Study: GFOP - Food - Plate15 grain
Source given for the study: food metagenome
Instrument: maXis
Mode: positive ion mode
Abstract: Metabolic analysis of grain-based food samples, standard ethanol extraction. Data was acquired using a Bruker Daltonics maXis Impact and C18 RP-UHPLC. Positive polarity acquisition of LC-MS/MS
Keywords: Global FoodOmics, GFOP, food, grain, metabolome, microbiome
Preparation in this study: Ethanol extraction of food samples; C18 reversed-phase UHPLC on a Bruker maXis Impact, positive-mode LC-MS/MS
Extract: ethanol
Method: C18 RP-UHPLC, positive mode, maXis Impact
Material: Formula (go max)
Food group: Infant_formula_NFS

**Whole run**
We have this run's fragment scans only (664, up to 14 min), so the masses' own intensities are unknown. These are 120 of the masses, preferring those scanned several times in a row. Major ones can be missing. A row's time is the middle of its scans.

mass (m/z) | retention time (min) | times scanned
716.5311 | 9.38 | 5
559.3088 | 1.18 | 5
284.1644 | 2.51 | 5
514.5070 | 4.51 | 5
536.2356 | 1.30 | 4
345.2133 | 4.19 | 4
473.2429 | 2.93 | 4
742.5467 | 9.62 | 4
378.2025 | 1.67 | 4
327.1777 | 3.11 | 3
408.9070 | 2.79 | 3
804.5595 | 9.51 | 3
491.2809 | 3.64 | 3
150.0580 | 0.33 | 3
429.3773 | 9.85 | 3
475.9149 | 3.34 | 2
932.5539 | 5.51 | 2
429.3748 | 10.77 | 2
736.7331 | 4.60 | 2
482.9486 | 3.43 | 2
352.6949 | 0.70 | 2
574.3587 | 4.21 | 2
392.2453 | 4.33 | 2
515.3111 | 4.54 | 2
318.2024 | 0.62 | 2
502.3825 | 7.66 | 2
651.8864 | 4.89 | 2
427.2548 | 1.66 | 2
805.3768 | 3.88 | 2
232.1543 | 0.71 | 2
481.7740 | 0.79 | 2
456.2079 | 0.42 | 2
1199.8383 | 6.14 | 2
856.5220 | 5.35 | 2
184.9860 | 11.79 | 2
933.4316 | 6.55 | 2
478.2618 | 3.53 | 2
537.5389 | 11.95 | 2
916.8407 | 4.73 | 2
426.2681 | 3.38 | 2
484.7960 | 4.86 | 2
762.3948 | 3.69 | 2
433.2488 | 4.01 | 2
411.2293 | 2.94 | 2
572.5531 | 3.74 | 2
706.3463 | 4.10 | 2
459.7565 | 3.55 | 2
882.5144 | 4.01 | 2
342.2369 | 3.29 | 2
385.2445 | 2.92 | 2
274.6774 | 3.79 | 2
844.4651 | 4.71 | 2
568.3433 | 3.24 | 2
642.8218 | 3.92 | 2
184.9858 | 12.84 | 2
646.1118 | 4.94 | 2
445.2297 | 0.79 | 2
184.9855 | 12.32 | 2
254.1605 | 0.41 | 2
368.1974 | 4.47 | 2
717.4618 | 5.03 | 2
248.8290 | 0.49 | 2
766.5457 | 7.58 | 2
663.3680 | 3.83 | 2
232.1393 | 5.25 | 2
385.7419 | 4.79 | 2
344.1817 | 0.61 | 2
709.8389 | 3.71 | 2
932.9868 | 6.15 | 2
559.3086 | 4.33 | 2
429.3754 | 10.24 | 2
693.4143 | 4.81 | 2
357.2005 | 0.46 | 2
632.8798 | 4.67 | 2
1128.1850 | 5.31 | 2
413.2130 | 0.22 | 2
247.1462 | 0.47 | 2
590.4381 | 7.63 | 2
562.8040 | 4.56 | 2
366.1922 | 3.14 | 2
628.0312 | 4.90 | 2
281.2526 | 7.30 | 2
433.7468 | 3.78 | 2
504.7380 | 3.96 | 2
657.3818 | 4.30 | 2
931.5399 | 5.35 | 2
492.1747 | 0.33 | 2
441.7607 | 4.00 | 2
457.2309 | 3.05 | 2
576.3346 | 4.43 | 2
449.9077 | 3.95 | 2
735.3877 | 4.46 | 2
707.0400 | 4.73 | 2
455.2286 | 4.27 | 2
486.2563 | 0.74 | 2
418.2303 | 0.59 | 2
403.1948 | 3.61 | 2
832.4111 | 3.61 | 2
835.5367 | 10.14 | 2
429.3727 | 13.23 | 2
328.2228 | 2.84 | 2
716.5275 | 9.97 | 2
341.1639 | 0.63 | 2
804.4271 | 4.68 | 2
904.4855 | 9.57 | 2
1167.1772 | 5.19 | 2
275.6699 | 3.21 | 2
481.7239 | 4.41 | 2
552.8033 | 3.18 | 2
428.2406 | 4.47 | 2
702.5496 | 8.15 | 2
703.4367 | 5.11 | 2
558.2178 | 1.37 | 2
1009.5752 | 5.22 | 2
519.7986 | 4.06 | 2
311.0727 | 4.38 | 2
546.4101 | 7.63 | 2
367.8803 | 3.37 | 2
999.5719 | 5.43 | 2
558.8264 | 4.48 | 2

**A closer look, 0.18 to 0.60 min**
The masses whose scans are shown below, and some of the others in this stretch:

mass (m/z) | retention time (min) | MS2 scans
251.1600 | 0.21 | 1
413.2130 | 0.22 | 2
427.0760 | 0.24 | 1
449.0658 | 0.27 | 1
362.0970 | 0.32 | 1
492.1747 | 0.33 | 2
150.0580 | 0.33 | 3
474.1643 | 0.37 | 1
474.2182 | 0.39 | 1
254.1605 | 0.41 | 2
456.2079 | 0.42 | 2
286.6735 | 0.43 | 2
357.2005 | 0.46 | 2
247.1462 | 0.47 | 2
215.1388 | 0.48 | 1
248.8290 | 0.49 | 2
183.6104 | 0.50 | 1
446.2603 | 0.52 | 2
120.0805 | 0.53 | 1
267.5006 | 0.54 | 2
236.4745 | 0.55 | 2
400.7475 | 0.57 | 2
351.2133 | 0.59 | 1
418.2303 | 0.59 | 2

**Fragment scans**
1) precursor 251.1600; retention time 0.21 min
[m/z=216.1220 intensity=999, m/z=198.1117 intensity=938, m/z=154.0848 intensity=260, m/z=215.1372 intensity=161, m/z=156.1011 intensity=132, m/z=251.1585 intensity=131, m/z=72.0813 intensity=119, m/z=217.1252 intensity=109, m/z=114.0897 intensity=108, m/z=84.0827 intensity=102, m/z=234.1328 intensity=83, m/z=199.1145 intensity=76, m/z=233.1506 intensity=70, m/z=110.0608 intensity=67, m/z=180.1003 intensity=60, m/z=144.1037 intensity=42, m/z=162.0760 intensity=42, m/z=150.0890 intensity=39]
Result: Likely formula C10H22N2O5 ([M+H]+, ion C10H23N2O5+). Likely class: Organooxygen compounds.
Ranked candidates for C10H22N2O5 [M+H]+:
NCCCCNCC(=O)C(O)C(O)C(O)CO (in silico) (10%)
NCCCCNCC1(O)OCC(O)C(O)C1O (in silico) (6%)
NCCCCNC(C=O)C(O)C(O)C(O)CO (in silico) (4%)
other (80%)
Fragment ions:
m/z 251.1585 C10H23N2O5+ (precursor)
m/z 234.1328 C10H20NO5+ loss of NH3
m/z 233.1506 C10H21N2O4+ loss of H2O
m/z 216.1220 C10H18NO4+ loss of H2O + NH3
m/z 198.1117 C10H16NO3+ loss of 2 H2O + NH3
m/z 162.0760 C6H12NO4+ loss of C4H11NO
m/z 156.1011 C8H14NO2+
m/z 110.0608 C6H8NO+
m/z 72.0813 C4H10N+ loss of C6H13NO5

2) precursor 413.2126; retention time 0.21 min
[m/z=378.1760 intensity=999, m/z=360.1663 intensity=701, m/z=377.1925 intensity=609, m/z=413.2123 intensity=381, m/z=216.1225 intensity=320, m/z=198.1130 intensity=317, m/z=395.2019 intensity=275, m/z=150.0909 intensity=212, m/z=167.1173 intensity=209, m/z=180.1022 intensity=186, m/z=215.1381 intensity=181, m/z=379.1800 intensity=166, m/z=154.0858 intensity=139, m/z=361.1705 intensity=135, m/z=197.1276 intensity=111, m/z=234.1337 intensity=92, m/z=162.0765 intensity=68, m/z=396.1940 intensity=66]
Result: Neutral losses: H2O to 395.2019, H2O + NH3 to 378.1760, 2 H2O to 377.1925. Candidate ion formulas, none certain: C16H33N2O10+, score 0.71. The first would be C16H32N2O10 as [M+H]+. If C16H33N2O10+: peaks explained: 395.2019 C16H31N2O9+, 378.1760 C16H28NO9+, 377.1925 C16H29N2O8+, 360.1663 C16H26NO8+, 234.1337 C10H20NO5+, 216.1225 C10H18NO4+, 215.1381 C10H19N2O3+, 198.1130 C10H16NO3+, 197.1276 C10H17N2O2+, 180.1022 C10H14NO2+, 167.1173 C9H15N2O+, 162.0765 C6H12NO4+, 154.0858 C8H12NO2+, 150.0909 C9H12NO+. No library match.

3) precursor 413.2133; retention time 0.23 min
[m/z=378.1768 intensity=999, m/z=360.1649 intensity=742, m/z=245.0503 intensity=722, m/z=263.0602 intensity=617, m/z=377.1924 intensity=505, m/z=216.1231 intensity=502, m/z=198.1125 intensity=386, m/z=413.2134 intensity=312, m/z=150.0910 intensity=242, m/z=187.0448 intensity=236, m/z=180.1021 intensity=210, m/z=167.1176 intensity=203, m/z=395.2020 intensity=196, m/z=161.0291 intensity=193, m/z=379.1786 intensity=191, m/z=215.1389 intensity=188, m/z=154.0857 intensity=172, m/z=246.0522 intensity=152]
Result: Neutral losses: H2O to 395.2020, H2O + NH3 to 378.1768, 2 H2O to 377.1924. No formula scored well. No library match.

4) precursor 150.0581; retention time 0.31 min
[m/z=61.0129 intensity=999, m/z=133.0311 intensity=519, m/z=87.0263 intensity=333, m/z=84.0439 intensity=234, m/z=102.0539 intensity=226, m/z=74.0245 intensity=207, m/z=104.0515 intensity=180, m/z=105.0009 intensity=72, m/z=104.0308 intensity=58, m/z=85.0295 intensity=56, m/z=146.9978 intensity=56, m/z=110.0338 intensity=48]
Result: C5H11NO2S, seen as [M+H]+; assigned to Methionine, CSCCC(N)C(=O)O.

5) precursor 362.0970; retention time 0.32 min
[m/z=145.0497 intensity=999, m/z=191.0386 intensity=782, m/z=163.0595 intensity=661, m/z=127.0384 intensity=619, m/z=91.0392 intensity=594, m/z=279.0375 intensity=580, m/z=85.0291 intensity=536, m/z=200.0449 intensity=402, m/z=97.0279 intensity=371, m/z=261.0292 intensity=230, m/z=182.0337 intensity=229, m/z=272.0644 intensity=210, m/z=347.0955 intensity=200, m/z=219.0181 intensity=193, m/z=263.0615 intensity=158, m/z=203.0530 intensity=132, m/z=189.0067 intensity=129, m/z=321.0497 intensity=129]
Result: Neutral losses: C6H10O5 to 200.0449, C6H12O6 to 182.0337. Fragments with one fitting formula: 91.0392 C3H7O3+, 85.0291 C4H5O2+. No formula scored well. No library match.

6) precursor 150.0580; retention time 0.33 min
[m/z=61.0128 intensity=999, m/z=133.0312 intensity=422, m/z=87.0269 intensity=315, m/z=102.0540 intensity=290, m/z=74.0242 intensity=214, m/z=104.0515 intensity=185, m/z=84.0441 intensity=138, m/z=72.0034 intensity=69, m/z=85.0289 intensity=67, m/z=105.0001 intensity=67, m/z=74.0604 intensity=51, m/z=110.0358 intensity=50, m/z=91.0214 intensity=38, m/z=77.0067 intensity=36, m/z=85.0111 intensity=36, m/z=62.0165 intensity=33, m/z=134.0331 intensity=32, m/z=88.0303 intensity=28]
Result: C5H11NO2S, seen as [M+H]+; assigned to Methionine, CSCCC(N)C(=O)O.
Ranked candidates for C5H11NO2S [M+H]+:
Methionine, CSCCC(N)C(=O)O (96%)
other (4%)
Fragment ions:
m/z 133.0312 C5H9O2S+ loss of NH3
m/z 105.0001 C3H5O2S+ loss of C2H7N
m/z 102.0540 C4H8NO2+ loss of CH4S
m/z 87.0269 C4H7S+ loss of CH5NO2
m/z 85.0289 C4H5O2+
m/z 84.0441 C4H6NO+
m/z 74.0604 C3H8NO+ loss of C2H4OS
m/z 74.0242 C2H4NO2+ loss of C3H8S

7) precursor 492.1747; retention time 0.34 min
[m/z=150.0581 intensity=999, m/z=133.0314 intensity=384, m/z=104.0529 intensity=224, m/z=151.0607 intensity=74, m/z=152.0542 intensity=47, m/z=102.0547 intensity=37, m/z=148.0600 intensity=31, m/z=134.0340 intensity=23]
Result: Composition C17H34NO13S+; not identified further. This ion alone may not settle the call.
Fragment ions:
m/z 150.0581 C5H12NO2S+
m/z 133.0314 C5H9O2S+
m/z 104.0529 C4H10NS+

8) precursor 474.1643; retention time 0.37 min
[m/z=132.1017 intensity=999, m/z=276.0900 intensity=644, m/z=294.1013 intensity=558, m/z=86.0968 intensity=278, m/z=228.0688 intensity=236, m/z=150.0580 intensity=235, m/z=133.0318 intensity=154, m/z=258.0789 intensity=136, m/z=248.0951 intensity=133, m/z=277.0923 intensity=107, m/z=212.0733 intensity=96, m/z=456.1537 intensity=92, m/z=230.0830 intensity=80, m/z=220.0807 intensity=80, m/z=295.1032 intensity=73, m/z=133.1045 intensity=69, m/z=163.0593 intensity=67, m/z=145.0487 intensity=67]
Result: Likely formula C17H31NO12S ([M+H]+, ion C17H32NO12S+).
Ranked candidates for C17H31NO12S [M+H]+:
CSCCC(NCC1(O)OC(CO)C(OC2OC(CO)C(O)C(O)C2O)C1O)C(=O)O (7%)
CSCCC(NCC1(O)OCC(O)C(OC2OC(CO)C(O)C(O)C2O)C1O)C(=O)O (in silico) (5%)
other (88%)
Fragment ions:
m/z 456.1537 C17H30NO11S+ loss of H2O
m/z 294.1013 C11H20NO6S+ loss of C6H12O6
m/z 276.0900 C11H18NO5S+ loss of C6H14O7
m/z 258.0789 C11H16NO4S+
m/z 248.0951 C10H18NO4S+
m/z 228.0688 C10H14NO3S+
m/z 220.0807 C8H14NO6+
m/z 212.0733 C10H14NO2S+
m/z 163.0593 C6H11O5+
m/z 150.0580 C5H12NO2S+
m/z 145.0487 C6H9O4+
m/z 133.0318 C5H9O2S+
m/z 132.1017 C6H14NO2+
m/z 86.0968 C5H12N+

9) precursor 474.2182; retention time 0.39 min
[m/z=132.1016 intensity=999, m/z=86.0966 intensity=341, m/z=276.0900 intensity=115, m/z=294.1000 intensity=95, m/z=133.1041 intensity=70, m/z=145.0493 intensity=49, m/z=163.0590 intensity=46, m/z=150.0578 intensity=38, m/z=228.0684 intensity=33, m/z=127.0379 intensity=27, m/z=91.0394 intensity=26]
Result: Tentative composition C18H36NO13+. This ion alone may not settle the call.
Fragment ions:
m/z 145.0493 C6H9O4+
m/z 132.1016 C6H14NO2+
m/z 86.0966 C5H12N+

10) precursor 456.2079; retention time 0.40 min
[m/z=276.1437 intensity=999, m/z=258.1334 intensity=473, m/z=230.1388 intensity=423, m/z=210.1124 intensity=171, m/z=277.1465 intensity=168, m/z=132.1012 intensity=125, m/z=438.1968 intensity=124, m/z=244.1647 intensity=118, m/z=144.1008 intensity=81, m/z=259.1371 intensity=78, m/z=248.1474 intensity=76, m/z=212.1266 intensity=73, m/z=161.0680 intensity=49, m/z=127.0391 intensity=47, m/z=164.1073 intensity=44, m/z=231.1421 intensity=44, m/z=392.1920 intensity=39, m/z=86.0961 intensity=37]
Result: Likely formula C18H33NO12 ([M+H]+, ion C18H34NO12+).
Ranked candidates for C18H33NO12 [M+H]+:
CC(C)CC(NCC1(O)OCC(O)C(OC2OC(CO)C(O)C(O)C2O)C1O)C(=O)O (23%)
CC(C)CC(NCC1(O)OC(CO)C(OC2OC(CO)C(O)C(O)C2O)C1O)C(=O)O (13%)
other (64%)
Fragment ions:
m/z 438.1968 C18H32NO11+ loss of H2O
m/z 276.1437 C12H22NO6+ loss of C6H12O6
m/z 258.1334 C12H20NO5+ loss of C6H14O7
m/z 230.1388 C11H20NO4+
m/z 210.1124 C11H16NO3+
m/z 164.1073 C10H14NO+
m/z 132.1012 C6H14NO2+
m/z 127.0391 C6H7O3+

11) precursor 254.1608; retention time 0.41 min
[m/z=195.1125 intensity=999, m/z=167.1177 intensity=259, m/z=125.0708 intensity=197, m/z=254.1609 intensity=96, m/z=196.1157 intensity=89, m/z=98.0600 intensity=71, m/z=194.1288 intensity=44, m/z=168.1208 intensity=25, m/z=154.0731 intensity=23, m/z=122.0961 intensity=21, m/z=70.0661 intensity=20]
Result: Tentatively Verpacamide A, NC(N)=NCCCC1NC(=O)C2CCCN2C1=O or a related isomer (C11H19N5O2, [M+H]+).
Fragment ions:
m/z 254.1609 C11H20N5O2+ (precursor)
m/z 195.1125 C10H15N2O2+ loss of CH5N3
m/z 194.1288 C10H16N3O+ loss of CH4N2O
m/z 167.1177 C9H15N2O+ loss of C2H5N3O
m/z 125.0708 C6H9N2O+ loss of C5H11N3O
m/z 98.0600 C5H8NO+ loss of C6H12N4O

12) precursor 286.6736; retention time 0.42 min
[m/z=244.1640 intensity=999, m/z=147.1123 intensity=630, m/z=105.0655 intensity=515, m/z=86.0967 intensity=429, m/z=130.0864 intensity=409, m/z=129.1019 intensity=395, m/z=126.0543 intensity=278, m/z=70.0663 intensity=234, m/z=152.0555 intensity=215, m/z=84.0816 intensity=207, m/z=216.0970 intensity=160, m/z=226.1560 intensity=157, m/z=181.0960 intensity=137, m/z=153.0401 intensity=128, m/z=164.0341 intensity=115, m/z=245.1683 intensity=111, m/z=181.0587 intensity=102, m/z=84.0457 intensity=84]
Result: Fragments with one fitting formula: 86.0967 C5H12N+, 84.0816 C5H10N+. No formula scored well. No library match.

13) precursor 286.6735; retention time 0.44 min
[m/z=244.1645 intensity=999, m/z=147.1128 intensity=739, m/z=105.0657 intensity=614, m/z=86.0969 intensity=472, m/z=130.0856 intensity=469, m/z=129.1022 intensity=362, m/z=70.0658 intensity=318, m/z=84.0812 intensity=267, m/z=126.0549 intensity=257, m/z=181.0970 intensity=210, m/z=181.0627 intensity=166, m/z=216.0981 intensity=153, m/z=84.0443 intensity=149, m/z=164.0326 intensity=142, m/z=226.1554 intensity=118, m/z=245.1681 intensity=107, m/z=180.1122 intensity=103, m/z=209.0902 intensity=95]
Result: Fragments with one fitting formula: 86.0969 C5H12N+, 84.0812 C5H10N+, 84.0443 C4H6NO+, 70.0658 C4H8N+. No formula scored well. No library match.

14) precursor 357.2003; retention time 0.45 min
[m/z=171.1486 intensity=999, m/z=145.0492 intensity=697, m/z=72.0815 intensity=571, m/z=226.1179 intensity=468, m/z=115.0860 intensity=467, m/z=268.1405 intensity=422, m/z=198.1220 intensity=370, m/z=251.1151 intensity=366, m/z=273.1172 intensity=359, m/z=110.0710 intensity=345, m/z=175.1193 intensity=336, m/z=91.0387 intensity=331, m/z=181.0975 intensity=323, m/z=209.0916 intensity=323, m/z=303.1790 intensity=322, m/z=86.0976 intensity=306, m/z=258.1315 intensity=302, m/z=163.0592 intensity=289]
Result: Fragments with one fitting formula: 115.0860 C5H11N2O+, 110.0710 C5H8N3+, 91.0387 C3H7O3+, 72.0815 C4H10N+. No formula scored well. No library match.

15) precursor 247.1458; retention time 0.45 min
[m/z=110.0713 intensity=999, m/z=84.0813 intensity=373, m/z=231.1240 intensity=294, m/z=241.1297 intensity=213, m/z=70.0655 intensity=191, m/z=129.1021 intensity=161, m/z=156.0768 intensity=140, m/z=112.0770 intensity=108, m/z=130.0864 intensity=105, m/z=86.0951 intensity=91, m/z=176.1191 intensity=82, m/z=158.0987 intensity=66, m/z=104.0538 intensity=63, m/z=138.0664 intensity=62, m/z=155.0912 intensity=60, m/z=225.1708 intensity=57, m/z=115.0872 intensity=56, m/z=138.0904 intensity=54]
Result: Fragments with one fitting formula: 130.0864 C6H12NO2+, 115.0872 C5H11N2O+, 84.0813 C5H10N+, 70.0655 C4H8N+. No formula scored well. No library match.

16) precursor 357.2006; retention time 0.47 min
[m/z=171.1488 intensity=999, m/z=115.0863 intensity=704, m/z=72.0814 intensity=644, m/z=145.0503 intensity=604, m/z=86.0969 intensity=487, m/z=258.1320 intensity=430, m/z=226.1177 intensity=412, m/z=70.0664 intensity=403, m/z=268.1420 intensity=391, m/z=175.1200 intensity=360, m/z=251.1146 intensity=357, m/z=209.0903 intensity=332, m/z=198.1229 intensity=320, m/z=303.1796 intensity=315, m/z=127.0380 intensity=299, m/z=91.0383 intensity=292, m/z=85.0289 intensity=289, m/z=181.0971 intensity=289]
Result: Fragments with one fitting formula: 115.0863 C5H11N2O+, 91.0383 C3H7O3+, 86.0969 C5H12N+, 85.0289 C4H5O2+, 72.0814 C4H10N+. No formula scored well. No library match.

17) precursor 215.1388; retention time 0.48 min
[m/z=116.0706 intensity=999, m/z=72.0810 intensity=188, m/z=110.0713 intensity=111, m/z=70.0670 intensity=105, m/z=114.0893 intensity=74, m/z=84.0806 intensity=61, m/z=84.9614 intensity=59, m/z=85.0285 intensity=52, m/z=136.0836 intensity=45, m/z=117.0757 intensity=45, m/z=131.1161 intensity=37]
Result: [M+H]+ of C10H18N2O3. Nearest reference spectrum Valylproline, CC(C)C(N)C(=O)N1CCCC1C(=O)O; the fit is partial, so an isomer is as likely.
Fragment ions:
m/z 116.0706 C5H10NO2+ loss of C5H9NO
m/z 84.0806 C5H10N+ loss of C5H9NO3
m/z 72.0810 C4H10N+ loss of C6H9NO3

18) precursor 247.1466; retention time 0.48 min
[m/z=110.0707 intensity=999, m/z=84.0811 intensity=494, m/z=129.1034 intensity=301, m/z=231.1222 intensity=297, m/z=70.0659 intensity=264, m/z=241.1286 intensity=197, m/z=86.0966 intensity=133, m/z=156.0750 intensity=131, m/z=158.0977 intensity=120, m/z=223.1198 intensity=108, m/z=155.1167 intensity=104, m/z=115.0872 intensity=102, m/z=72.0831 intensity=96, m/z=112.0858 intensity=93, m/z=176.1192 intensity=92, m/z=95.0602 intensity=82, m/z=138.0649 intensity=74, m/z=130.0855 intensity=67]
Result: Fragments with one fitting formula: 115.0872 C5H11N2O+, 86.0966 C5H12N+, 84.0811 C5H10N+, 70.0659 C4H8N+. No formula scored well. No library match.

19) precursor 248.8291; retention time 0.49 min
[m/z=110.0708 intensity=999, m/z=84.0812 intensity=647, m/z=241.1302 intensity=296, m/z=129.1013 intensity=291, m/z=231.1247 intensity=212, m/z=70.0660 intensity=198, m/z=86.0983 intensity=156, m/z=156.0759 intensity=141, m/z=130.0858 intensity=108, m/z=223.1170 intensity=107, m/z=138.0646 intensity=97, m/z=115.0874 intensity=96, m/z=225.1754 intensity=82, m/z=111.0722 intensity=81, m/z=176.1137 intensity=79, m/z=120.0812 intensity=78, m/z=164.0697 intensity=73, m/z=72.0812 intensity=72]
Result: No formula scored well. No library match.

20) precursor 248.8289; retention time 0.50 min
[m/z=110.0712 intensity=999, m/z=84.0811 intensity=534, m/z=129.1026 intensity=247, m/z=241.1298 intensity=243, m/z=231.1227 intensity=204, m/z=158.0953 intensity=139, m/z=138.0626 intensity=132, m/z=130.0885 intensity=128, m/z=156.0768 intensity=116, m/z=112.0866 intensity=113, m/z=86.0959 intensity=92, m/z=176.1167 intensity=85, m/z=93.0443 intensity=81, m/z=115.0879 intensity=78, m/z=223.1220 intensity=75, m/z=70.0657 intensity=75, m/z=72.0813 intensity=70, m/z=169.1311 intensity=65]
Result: No formula scored well. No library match.

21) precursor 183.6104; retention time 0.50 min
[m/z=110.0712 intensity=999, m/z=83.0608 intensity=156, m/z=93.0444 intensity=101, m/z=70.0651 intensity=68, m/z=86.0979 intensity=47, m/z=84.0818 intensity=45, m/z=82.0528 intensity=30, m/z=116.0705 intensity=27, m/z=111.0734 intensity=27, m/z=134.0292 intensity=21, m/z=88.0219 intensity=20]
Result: No formula scored well. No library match.

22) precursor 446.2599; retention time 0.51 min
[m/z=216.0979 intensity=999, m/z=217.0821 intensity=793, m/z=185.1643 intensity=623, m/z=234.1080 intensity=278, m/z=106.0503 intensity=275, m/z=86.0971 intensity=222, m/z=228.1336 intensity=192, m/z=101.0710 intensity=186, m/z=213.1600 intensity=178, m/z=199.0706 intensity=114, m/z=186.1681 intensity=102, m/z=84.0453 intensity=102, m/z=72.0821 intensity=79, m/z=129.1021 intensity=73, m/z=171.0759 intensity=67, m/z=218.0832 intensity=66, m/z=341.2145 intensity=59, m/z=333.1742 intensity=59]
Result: Likely formula C19H35N5O7 ([M+H]+, ion C19H36N5O7+).
Fragment ions:
m/z 234.1080 C8H16N3O5+
m/z 228.1336 C10H18N3O3+
m/z 217.0821 C8H13N2O5+
m/z 216.0979 C8H14N3O4+
m/z 213.1600 C11H21N2O2+
m/z 199.0706 C8H11N2O4+
m/z 185.1643 C10H21N2O+
m/z 171.0759 C7H11N2O3+
m/z 129.1021 C6H13N2O+
m/z 106.0503 C3H8NO3+
m/z 101.0710 C4H9N2O+
m/z 86.0971 C5H12N+
m/z 84.0453 C4H6NO+

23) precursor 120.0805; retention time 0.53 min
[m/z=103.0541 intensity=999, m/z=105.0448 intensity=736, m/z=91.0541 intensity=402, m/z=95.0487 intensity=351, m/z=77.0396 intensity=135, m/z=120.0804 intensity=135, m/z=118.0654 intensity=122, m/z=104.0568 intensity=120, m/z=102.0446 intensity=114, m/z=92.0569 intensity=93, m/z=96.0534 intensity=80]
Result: Composition C8H10N+; not identified further. May be an in-source fragment.

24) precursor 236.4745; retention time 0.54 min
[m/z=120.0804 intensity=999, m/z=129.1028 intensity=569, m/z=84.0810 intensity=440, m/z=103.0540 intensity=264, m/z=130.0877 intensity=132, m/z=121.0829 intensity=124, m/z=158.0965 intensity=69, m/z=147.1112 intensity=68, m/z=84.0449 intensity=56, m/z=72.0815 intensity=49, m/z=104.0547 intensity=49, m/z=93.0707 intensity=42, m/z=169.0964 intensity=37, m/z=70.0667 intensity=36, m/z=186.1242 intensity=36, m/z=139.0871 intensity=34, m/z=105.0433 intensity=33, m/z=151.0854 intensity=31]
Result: No formula scored well. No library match.

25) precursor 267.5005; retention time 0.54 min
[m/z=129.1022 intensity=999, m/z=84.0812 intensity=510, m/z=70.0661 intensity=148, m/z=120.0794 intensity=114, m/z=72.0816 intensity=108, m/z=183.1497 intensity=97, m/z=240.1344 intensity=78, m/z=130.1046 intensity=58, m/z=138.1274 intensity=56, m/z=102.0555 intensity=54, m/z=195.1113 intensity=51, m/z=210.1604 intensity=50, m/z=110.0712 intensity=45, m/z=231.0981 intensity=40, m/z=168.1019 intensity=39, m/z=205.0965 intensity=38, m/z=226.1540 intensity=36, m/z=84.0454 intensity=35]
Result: No formula scored well. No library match.

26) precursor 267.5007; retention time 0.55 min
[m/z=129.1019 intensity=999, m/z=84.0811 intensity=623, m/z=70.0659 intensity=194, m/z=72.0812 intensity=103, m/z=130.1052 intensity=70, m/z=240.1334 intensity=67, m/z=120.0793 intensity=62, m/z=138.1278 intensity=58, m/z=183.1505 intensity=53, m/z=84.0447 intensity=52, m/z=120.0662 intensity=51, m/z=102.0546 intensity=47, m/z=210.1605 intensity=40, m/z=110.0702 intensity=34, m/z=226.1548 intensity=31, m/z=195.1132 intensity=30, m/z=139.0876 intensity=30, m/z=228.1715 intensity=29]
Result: No formula scored well. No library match.

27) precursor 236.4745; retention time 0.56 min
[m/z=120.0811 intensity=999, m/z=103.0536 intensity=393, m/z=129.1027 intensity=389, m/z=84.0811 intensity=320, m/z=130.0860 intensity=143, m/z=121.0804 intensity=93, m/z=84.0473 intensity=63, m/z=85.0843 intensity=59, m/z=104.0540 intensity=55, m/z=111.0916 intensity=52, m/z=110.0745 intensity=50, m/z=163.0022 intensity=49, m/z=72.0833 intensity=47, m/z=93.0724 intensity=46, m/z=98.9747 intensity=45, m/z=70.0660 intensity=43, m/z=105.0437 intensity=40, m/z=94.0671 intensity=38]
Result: No formula scored well. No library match.

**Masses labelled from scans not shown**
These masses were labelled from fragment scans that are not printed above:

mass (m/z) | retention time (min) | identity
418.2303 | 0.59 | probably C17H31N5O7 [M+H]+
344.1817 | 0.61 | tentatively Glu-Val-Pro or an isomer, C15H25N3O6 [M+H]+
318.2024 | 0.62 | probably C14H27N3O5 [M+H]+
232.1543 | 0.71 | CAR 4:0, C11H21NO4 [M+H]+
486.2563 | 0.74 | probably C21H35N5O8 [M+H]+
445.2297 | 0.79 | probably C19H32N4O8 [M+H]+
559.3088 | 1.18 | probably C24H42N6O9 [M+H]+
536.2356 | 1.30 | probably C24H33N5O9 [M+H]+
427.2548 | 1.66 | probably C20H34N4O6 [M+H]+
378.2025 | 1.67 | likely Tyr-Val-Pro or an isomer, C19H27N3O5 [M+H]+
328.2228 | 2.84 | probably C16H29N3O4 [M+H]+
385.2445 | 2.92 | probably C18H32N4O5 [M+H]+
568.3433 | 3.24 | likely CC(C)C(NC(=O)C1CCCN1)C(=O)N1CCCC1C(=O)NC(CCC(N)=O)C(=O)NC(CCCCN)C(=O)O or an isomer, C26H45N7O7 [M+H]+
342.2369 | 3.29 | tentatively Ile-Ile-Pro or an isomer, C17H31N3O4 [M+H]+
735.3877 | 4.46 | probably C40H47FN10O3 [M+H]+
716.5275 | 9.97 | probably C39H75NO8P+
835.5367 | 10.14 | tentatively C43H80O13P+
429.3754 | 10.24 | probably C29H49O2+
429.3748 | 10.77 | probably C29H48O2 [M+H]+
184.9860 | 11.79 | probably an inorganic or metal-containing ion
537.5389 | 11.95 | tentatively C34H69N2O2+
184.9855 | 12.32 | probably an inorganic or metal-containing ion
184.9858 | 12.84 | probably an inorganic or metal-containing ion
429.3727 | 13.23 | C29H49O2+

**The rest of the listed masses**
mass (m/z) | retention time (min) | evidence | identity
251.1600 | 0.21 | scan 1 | probably C10H22N2O5 [M+H]+
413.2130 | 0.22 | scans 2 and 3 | unknown
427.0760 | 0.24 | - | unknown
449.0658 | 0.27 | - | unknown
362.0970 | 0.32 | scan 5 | unknown
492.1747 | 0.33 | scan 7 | probably C17H34NO13S+
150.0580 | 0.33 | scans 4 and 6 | likely Methionine, C5H11NO2S [M+H]+
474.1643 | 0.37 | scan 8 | probably C17H31NO12S [M+H]+
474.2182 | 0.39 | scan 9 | tentatively C18H36NO13+
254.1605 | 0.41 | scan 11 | tentatively Verpacamide A or an isomer, C11H19N5O2 [M+H]+
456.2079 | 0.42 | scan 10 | probably C18H33NO12 [M+H]+
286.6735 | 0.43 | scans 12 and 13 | unknown
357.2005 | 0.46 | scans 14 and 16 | unknown
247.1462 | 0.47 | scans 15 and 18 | unknown
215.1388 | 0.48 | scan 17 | tentatively Valylproline or an isomer, C10H18N2O3 [M+H]+
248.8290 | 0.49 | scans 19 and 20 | unknown
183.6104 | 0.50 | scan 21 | unknown
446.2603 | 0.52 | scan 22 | probably C19H35N5O7 [M+H]+
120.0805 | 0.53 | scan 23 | probably C8H10N+
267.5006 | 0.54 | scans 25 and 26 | unknown
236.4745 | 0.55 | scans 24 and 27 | unknown
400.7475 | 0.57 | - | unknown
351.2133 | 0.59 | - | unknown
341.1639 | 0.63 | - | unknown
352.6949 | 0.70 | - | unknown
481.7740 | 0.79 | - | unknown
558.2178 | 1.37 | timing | probably [M+Na]+ of the molecule that gives 536.2356 (C24H33N5O9)
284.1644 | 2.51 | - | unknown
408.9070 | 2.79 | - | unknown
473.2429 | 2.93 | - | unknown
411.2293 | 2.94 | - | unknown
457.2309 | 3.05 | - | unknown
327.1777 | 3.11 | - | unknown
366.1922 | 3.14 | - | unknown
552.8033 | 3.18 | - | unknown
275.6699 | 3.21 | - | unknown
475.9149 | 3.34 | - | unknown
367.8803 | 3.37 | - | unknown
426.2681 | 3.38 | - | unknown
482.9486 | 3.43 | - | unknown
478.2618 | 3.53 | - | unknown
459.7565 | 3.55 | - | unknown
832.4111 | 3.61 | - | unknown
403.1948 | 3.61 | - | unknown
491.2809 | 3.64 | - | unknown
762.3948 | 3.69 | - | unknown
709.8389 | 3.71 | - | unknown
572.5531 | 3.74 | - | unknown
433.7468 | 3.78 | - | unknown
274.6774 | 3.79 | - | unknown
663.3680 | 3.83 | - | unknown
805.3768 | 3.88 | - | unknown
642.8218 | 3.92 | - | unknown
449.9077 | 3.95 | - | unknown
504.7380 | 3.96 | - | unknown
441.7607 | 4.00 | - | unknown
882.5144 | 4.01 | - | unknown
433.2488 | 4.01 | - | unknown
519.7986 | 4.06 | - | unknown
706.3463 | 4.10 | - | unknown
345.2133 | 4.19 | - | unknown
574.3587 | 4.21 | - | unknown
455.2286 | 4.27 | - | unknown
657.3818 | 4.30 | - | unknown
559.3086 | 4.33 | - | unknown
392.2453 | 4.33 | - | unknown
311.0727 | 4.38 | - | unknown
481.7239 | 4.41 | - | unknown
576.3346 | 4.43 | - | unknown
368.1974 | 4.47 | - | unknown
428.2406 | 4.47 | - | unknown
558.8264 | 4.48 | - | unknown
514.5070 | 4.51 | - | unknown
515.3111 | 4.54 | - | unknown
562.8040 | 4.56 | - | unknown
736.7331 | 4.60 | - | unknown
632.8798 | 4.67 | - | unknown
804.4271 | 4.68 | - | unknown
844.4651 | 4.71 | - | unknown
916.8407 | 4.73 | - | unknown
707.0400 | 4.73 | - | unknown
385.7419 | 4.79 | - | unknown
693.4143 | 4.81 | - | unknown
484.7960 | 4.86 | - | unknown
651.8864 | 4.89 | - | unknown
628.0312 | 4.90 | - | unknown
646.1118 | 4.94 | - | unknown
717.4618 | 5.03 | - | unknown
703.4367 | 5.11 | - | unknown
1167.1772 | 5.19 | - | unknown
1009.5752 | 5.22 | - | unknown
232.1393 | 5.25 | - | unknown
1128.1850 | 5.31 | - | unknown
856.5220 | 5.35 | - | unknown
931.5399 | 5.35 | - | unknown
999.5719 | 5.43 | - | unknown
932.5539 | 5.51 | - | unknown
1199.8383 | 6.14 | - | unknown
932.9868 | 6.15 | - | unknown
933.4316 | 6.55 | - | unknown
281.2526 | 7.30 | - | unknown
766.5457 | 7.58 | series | probably a PEG-type polymer or detergent, in a series with steps of C2H4O
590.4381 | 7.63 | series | probably a PEG-type polymer or detergent, in a series with steps of C2H4O
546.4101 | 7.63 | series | probably a PEG-type polymer or detergent, in a series with steps of C2H4O
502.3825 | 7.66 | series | probably a PEG-type polymer or detergent, in a series with steps of C2H4O
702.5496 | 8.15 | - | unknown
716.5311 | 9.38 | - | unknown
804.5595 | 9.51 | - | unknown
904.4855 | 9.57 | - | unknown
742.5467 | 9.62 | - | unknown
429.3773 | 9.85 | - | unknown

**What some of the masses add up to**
- At 1.30 min, 2 masses probably come from one molecule, C24H33N5O9: 536.2356 [M+H]+ and 558.2178 [M+Na]+.